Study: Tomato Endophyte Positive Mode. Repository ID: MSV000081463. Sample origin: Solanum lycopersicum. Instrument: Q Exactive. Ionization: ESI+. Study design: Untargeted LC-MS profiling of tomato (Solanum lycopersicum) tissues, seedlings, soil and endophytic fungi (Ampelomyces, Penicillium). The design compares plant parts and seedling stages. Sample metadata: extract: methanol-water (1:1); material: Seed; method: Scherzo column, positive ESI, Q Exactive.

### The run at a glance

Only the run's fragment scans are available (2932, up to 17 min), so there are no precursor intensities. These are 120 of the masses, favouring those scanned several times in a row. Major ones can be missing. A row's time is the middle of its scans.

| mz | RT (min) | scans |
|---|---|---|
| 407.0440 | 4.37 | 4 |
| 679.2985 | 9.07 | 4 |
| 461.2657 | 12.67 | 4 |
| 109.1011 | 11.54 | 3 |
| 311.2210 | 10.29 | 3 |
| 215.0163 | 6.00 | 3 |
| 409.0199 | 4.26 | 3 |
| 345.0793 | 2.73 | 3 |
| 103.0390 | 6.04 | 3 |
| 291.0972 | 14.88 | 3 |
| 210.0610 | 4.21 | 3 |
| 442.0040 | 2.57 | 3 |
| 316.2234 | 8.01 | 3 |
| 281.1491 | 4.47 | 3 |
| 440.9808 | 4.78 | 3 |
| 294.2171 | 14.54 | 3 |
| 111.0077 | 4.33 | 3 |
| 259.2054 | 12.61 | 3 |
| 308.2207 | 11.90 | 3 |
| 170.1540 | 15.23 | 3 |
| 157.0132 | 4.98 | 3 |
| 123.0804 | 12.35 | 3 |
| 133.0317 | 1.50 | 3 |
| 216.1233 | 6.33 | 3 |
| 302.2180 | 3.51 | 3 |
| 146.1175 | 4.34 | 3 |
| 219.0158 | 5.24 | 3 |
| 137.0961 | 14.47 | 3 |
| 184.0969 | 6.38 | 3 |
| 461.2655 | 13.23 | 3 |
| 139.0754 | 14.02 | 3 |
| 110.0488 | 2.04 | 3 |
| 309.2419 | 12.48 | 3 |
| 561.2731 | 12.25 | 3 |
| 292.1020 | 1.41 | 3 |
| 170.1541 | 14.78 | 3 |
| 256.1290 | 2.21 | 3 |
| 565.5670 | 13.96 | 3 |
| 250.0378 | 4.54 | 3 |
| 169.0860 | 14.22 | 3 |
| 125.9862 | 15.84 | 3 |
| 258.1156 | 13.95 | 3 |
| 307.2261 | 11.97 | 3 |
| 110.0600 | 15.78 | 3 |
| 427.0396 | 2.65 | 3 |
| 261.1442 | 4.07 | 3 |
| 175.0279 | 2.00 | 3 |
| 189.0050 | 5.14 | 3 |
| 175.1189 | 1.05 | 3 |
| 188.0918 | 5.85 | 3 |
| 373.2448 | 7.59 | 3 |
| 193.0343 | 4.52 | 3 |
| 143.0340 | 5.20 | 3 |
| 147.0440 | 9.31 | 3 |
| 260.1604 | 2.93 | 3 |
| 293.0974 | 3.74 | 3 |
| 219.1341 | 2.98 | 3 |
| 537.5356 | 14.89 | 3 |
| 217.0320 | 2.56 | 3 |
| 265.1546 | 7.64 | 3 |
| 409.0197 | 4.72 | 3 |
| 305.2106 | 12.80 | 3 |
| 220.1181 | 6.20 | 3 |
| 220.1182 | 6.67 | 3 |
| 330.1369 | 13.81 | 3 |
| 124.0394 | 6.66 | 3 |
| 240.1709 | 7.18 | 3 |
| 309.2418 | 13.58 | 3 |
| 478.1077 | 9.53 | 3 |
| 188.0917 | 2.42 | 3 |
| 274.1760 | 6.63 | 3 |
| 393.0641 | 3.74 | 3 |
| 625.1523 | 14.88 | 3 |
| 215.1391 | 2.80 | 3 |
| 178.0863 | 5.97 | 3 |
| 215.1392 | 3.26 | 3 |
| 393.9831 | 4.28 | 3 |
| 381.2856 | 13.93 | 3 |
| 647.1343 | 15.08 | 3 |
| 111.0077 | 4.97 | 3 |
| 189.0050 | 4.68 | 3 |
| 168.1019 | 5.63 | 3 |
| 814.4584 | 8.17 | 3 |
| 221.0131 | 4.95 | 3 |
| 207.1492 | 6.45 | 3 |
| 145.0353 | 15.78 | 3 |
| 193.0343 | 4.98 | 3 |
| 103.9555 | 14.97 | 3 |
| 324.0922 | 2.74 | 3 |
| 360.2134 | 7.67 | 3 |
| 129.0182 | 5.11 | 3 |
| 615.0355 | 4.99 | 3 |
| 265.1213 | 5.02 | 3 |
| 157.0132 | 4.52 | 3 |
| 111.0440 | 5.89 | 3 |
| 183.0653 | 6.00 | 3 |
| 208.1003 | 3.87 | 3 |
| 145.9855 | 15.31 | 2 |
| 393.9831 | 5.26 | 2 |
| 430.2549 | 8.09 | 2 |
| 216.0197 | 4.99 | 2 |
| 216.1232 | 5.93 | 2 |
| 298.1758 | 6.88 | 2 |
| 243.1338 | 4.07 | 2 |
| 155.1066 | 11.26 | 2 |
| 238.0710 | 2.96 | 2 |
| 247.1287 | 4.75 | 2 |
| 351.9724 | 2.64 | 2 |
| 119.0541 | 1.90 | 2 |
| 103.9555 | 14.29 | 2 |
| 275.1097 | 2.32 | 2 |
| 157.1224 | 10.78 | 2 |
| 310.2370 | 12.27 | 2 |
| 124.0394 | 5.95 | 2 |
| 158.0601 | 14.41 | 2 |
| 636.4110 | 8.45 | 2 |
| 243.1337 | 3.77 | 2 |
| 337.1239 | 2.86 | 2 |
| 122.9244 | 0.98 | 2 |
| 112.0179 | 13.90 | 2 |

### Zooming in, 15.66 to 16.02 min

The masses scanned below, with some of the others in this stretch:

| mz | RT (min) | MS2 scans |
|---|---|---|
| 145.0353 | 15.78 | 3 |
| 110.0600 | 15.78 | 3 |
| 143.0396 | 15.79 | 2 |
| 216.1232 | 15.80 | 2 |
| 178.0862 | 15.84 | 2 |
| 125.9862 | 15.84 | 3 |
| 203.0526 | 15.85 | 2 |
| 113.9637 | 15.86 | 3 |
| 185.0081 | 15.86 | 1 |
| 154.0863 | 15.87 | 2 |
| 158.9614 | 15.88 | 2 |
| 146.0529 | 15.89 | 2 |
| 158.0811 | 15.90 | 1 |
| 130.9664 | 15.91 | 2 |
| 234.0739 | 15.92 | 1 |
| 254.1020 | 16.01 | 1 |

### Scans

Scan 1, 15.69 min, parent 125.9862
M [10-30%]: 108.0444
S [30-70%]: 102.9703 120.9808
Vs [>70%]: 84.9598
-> Probably not a sample metabolite as such: calcium adduct ion, CaC3H4NO2+. (p = 0.65)

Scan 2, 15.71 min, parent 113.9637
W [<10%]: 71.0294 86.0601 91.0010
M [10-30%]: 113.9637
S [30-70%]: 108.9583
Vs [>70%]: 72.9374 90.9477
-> Probably not a sample metabolite as such: iron adduct ion, FeC2H4NO+. (p = 0.97)

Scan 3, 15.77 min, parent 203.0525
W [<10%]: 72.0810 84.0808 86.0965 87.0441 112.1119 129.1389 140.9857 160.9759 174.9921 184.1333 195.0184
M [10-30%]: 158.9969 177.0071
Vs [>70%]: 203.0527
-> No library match. Formula: undetermined. Fragments with one fitting formula: 87.0441 C4H7O2+.

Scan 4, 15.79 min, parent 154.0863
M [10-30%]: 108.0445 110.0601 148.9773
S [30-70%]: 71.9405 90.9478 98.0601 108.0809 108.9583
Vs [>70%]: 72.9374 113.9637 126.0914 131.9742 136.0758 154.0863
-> Ion formula C8H12NO2+; adduct and structure open. This ion alone may not settle the call.

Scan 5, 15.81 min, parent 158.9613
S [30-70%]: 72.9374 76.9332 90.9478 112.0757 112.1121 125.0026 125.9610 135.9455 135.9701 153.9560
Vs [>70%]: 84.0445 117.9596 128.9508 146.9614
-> Reads as salt cluster ion. (p = 0.80)

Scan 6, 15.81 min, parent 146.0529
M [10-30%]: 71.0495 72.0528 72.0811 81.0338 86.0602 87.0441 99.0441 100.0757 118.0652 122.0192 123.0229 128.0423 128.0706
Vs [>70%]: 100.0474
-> Ion formula C6H9O4+; adduct and structure open. What was isolated is the M+1 isotope of that ion.

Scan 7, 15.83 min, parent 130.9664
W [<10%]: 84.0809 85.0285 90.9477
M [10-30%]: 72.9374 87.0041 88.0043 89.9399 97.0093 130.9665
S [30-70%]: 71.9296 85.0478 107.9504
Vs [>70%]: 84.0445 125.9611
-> Probably not a sample metabolite as such: iron adduct ion, FeC2H5NO2+. (p = 0.97)

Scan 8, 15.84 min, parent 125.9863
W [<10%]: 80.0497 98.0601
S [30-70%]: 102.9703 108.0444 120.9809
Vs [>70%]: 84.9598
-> Probably not a sample metabolite as such: calcium adduct ion, CaC3H4NO2+. (p = 0.65)

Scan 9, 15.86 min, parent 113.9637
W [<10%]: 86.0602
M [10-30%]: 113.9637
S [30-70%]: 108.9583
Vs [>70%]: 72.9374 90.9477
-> Probably not a sample metabolite as such: iron adduct ion, FeC2H4NO+. (p = 0.97)

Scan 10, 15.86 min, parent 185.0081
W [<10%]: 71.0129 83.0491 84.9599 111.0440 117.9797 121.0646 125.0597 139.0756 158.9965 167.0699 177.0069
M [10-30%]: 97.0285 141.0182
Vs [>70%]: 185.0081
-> Likely Chelidonic acid, O=C(O)c1cc(=O)cc(C(=O)O)o1 (C7H4O6, [M+H]+). (p = 0.70).
Assigned peaks: 185.0081: C7H5O6+ (precursor); 141.0182: C6H5O4+; 97.0285: C5H5O2+; 71.0129: C3H3O2+
Possible structures for C7H4O6 [M+H]+ (probability): Chelidonic acid, O=C(O)c1cc(=O)cc(C(=O)O)o1 0.70; 4-oxopyran-2,3-dicarboxylic acid, O=C(O)c1occc(=O)c1C(=O)O 0.11; something else 0.19

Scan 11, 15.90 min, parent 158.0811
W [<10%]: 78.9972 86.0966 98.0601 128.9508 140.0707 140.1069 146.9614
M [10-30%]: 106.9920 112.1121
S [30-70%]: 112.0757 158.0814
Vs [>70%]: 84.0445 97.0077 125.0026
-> Ion formula C7H12NO3+; adduct and structure open. Some main peaks are unassigned, so the spectrum may be mixed.

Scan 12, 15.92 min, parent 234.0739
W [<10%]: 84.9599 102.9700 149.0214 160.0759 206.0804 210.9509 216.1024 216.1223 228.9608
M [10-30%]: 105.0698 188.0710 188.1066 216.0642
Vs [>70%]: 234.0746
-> Tentative composition C10H13NNaO4+.

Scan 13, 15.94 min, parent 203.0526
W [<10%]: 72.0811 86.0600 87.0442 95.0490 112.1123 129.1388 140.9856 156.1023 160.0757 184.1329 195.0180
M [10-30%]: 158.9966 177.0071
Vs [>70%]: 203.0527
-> Tentative composition C6H12NaO6+. The call may need more than this one scan.

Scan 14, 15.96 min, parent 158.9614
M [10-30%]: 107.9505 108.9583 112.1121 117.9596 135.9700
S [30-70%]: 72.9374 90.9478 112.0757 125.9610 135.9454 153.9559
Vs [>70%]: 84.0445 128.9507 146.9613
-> Reads as salt cluster ion. (p = 0.80)

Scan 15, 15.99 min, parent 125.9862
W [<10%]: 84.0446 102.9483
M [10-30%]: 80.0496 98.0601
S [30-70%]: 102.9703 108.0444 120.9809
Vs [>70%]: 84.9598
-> Probably not a sample metabolite as such: calcium adduct ion, CaC3H4NO2+. (p = 0.65)

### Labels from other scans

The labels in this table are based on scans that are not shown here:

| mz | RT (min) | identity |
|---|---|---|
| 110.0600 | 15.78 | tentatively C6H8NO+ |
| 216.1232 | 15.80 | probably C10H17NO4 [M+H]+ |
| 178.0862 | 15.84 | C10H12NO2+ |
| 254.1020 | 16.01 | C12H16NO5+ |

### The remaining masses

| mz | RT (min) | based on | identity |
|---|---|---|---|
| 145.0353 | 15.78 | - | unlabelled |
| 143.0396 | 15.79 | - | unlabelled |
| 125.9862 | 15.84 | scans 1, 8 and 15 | probably a calcium adduct ion |
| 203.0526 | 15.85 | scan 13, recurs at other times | tentatively C6H12NaO6+ (perhaps background, or a peak's tail) |
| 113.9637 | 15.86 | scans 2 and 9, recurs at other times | probably an iron adduct ion (perhaps background, or a peak's tail) |
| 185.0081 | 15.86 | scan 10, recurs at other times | likely Chelidonic acid, C7H4O6 [M+H]+ (perhaps background, or a peak's tail) |
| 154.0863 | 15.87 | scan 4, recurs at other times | probably C8H12NO2+ (perhaps background, or a peak's tail) |
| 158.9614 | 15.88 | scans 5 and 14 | probably a salt cluster ion |
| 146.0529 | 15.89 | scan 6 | perhaps an isotope peak of C6H9O4+ |
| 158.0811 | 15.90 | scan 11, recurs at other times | probably C7H12NO3+ (the spectrum may be mixed) (perhaps background, or a peak's tail) |
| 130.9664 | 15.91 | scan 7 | probably an iron adduct ion |
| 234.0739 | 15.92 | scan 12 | tentatively C10H13NNaO4+ |